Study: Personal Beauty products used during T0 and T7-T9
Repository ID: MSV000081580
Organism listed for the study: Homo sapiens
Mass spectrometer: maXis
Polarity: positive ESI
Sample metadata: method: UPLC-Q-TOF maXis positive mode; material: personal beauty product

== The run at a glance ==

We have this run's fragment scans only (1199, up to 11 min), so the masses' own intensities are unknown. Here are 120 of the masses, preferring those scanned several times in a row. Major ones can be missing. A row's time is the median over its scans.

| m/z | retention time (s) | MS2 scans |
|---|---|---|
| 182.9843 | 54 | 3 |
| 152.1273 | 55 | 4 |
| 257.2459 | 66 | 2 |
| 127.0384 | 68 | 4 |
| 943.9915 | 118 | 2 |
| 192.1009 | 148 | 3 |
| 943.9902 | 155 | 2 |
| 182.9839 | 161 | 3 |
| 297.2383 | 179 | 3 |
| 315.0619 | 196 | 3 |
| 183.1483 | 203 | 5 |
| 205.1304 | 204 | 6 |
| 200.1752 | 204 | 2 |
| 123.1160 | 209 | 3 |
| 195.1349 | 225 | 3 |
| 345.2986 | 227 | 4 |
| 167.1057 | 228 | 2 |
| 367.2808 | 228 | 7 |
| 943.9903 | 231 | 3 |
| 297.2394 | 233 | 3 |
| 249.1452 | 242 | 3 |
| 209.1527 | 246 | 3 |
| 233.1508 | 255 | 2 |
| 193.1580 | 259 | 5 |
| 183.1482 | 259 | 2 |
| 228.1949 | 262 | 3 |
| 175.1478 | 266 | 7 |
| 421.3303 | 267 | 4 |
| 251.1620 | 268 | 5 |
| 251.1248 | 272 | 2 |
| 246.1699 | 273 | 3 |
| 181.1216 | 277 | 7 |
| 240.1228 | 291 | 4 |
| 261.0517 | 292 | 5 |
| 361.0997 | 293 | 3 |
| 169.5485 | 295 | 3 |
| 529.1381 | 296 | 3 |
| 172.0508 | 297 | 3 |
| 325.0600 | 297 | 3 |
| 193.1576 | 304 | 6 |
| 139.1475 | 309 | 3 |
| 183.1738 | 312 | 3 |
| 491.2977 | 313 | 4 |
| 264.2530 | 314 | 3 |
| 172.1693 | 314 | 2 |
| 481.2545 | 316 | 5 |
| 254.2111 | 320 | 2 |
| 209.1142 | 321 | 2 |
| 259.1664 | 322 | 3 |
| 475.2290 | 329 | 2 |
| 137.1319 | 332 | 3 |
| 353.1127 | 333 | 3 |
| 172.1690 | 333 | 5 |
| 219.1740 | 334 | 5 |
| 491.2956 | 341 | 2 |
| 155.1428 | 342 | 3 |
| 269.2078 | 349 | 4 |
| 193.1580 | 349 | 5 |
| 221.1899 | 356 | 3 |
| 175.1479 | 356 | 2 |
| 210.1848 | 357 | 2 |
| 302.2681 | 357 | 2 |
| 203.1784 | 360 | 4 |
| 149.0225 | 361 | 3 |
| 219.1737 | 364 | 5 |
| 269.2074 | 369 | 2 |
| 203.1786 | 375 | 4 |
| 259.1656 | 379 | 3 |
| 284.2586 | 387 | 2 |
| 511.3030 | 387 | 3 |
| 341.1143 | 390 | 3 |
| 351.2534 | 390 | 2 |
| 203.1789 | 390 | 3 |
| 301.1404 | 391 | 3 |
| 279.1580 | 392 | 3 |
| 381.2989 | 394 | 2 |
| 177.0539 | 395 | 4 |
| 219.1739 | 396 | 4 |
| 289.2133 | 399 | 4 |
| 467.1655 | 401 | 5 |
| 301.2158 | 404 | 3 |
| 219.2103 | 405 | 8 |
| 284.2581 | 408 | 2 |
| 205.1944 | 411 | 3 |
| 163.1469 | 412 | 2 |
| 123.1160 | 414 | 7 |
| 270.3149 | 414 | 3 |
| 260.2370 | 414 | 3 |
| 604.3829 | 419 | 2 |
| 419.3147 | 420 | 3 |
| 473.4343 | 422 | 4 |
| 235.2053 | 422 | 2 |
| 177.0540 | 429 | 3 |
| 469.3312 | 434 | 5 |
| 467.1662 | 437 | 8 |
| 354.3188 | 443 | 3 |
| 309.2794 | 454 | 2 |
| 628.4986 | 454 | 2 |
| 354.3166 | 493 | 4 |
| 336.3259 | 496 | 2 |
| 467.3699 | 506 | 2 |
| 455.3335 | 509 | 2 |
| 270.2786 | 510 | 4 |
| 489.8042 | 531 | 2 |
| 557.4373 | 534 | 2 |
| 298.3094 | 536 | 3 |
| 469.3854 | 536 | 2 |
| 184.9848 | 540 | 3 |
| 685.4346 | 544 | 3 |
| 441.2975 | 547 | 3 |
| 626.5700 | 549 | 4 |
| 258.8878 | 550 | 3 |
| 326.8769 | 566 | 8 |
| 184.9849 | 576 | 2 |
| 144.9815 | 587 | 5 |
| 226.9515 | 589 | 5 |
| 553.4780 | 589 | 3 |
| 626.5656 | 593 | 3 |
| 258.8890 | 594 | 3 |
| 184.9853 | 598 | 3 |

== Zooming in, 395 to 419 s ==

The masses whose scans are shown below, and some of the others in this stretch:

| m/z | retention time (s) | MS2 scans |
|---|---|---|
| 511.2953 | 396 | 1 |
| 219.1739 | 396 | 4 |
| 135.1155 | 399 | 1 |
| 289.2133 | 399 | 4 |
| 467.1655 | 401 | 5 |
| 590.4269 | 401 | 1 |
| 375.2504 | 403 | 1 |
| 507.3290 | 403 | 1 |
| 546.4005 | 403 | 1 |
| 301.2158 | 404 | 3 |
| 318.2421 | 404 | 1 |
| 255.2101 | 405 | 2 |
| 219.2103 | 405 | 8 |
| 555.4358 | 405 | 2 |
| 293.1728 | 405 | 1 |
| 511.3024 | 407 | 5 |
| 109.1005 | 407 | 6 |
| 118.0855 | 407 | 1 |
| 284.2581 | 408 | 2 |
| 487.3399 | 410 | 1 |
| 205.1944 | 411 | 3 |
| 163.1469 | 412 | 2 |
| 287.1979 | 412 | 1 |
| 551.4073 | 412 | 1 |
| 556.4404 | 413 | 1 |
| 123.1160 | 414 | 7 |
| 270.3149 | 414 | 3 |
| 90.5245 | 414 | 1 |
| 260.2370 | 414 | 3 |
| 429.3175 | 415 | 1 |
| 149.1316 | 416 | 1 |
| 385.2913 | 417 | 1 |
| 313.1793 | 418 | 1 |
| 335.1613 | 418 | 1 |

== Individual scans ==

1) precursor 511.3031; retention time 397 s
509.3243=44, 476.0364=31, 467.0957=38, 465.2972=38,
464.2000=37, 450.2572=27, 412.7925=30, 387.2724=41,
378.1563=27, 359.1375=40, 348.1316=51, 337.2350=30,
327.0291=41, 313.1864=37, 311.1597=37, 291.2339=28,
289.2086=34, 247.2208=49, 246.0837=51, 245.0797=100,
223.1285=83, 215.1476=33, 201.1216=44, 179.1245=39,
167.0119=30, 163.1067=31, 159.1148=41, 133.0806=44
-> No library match. Formula: undetermined. Precursor loses CH2O2 to 465.2972. Small ions: 163.1067 C6H15N2O3+.

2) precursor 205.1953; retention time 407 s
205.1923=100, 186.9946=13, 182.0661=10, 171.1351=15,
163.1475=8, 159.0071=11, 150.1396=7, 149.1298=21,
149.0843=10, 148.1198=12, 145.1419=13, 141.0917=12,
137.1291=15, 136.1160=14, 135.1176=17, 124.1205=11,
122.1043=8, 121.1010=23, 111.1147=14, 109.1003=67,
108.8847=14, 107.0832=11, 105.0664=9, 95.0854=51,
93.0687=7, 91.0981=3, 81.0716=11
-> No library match. Tentative formulas, best first: C15H25+, score 0.26. Precursor loses C3H6 to 163.1475. Small ions: 135.1176 C10H15+, 121.1010 C9H13+, 95.0854 C7H11+.

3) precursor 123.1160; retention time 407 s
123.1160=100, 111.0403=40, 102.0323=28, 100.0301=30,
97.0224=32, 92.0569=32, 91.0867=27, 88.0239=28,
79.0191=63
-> Ion formula probably C9H15+. May be an in-source fragment. Much of the strong signal is not assigned to this ion.

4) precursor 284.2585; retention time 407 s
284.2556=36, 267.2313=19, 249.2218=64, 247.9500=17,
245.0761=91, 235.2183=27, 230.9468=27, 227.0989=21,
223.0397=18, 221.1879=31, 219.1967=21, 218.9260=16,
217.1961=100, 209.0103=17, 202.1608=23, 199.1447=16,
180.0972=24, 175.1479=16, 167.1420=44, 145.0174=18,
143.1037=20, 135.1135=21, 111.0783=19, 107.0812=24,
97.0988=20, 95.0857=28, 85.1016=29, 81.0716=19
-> Ion formula probably C17H34NO2+. Much of the strong signal is not assigned to this ion.

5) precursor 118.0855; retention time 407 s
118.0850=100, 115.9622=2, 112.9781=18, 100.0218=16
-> Ion formula probably C5H12NO2+.

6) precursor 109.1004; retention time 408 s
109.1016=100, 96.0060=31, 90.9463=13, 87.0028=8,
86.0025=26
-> The ion is C8H13+. May be an in-source fragment.

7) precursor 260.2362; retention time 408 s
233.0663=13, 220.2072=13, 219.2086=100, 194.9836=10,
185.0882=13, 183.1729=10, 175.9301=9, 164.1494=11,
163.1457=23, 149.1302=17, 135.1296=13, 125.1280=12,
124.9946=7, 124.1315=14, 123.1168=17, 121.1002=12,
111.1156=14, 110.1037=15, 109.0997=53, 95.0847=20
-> Ion formula probably C18H30N+. Another ion of the same compound would help confirm this. Confidence 0.78.
Fragment ions: 95.0847 C7H11+; 109.0997 C8H13+; 111.1156 C8H15+; 121.1002 C9H13+; 123.1168 C9H15+; 219.2086 C16H27+ loss of C2H3N; 220.2072 C15H26N+ loss of C3H4

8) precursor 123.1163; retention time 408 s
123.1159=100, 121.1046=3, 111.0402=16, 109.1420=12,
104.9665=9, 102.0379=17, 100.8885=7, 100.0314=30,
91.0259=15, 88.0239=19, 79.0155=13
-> Ion formula probably C9H15+. May be an in-source fragment. Much of the strong signal is not assigned to this ion.

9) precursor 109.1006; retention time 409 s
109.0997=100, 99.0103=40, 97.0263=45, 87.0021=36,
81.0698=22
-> Ion formula probably C8H13+. May be an in-source fragment.

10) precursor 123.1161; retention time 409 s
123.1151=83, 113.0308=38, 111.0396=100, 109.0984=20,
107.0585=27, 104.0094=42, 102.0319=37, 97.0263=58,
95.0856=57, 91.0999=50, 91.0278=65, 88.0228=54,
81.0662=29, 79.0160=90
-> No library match. Formula: undetermined. Precursor loses C2H4 to 95.0856. Small ions: 95.0856 C7H11+.

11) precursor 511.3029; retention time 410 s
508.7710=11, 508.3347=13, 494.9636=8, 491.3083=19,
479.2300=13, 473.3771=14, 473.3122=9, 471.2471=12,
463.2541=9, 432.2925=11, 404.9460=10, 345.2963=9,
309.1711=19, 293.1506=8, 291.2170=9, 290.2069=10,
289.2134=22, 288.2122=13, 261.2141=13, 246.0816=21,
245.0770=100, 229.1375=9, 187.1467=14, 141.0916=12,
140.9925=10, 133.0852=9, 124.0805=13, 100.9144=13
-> Ion formula probably C29H44NaO6+. Confidence 0.58.
Fragment ions: 141.0916 C8H13O2+; 245.0770 C12H14NaO4+; 291.2170 C15H31O5+; 293.1506 C18H22NaO2+; 309.1711 C17H25O5+

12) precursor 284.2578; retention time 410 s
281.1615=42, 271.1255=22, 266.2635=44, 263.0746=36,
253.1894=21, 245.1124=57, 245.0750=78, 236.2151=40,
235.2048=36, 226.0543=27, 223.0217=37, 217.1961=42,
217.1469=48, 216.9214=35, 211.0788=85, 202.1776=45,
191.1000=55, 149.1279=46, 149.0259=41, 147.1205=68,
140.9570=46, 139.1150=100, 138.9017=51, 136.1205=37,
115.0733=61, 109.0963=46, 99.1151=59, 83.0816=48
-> Ion formula probably C17H34NO2+. Much of the strong signal is not assigned to this ion.

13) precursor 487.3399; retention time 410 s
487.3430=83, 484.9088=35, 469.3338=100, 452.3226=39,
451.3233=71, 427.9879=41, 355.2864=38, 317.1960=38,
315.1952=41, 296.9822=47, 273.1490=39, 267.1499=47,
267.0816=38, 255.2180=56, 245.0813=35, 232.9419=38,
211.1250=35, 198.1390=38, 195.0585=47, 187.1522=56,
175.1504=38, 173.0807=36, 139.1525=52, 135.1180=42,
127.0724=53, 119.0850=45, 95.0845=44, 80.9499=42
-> Ion formula probably C30H47O5+. Much of the strong signal is not assigned to this ion.

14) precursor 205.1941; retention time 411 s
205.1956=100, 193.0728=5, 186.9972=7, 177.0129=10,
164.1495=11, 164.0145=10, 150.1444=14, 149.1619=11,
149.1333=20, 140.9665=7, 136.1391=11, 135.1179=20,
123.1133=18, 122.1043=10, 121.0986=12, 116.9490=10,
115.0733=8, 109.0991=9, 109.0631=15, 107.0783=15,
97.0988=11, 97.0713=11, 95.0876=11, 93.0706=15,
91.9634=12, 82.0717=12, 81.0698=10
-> The ion is C15H25+.

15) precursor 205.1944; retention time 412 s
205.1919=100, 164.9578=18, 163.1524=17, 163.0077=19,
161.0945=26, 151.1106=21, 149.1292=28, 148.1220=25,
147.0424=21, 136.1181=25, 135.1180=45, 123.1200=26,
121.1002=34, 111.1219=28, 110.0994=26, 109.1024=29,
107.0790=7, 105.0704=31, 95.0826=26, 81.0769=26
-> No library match. Tentative formulas, best first: C15H25+, score 0.13. Small ions: 135.1180 C10H15+, 109.1024 C8H13+, 105.0704 C8H9+.

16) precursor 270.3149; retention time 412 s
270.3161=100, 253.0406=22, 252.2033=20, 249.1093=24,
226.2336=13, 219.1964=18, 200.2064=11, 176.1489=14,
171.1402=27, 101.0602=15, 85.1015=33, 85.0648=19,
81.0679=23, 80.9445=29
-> Ion formula probably C18H40N+. Much of the strong signal is not assigned to this ion.

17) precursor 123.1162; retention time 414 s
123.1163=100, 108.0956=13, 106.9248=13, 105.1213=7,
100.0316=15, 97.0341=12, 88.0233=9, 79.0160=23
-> Ion formula probably C9H15+. May be an in-source fragment.

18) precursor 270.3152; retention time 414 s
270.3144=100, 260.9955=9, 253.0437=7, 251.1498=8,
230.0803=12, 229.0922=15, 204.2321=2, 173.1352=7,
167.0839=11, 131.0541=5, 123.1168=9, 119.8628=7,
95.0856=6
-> The ion is C18H40N+. This scan alone may not settle the call.

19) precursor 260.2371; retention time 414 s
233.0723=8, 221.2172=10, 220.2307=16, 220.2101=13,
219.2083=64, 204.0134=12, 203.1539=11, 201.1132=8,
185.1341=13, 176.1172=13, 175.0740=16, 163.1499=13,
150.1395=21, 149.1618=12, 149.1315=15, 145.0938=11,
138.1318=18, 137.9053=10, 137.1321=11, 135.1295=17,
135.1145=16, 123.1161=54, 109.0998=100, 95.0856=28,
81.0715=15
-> Ion formula probably C18H30N+.

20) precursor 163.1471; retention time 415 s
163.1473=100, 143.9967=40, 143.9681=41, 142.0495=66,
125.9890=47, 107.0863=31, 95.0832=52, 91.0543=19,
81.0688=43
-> The ion is C12H19+. May be an in-source fragment.

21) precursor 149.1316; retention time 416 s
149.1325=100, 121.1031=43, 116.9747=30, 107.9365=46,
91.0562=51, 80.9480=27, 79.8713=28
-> Ion formula probably C11H17+. May be an in-source fragment.

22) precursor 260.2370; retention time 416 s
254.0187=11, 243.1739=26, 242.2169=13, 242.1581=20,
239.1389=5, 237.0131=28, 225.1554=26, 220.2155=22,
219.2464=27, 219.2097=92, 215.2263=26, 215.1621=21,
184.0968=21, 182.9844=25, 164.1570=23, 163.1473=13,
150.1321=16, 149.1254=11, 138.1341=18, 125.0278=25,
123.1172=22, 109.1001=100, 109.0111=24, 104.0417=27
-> Ion formula probably C18H30N+. Much of the strong signal is not assigned to this ion.

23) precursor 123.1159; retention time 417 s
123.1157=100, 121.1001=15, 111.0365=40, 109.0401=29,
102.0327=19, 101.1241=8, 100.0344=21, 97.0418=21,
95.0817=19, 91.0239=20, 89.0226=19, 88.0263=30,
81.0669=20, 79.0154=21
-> Ion formula probably C9H15+. May be an in-source fragment. Much of the strong signal is not assigned to this ion.

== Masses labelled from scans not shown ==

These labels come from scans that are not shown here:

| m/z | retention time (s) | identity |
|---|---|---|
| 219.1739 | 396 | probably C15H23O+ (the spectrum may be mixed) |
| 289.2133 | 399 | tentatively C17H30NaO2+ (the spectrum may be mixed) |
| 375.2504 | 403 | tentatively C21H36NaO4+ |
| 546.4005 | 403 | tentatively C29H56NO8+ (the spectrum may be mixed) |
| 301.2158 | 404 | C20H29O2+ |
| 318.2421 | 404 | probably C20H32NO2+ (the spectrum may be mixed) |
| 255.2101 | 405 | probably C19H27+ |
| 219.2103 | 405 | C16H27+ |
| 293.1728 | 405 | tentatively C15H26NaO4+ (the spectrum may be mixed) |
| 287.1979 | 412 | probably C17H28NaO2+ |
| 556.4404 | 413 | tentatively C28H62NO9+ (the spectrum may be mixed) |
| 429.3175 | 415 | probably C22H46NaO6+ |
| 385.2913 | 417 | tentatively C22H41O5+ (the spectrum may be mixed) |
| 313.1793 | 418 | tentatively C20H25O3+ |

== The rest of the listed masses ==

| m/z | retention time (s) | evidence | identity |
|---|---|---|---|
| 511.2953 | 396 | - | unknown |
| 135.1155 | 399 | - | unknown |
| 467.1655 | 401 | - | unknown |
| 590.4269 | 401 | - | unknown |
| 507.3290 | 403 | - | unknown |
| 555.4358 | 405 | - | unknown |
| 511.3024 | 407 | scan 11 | tentatively C29H44NaO6+ |
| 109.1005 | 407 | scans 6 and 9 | probably C8H13+ |
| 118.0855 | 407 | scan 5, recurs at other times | tentatively C5H12NO2+ (perhaps background, or a peak's tail) |
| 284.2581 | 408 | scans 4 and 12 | tentatively C17H34NO2+ (the spectrum may be mixed) |
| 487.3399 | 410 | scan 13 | tentatively C30H47O5+ (the spectrum may be mixed) |
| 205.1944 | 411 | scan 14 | probably C15H25+ |
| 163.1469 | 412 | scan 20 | probably C12H19+ |
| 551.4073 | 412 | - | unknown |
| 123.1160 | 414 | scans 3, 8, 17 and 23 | tentatively C9H15+ (the spectrum may be mixed) |
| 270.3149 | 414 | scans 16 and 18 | tentatively C18H40N+ (the spectrum may be mixed) |
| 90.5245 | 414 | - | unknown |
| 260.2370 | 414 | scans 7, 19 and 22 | tentatively C18H30N+ |
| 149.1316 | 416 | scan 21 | tentatively C11H17+ |
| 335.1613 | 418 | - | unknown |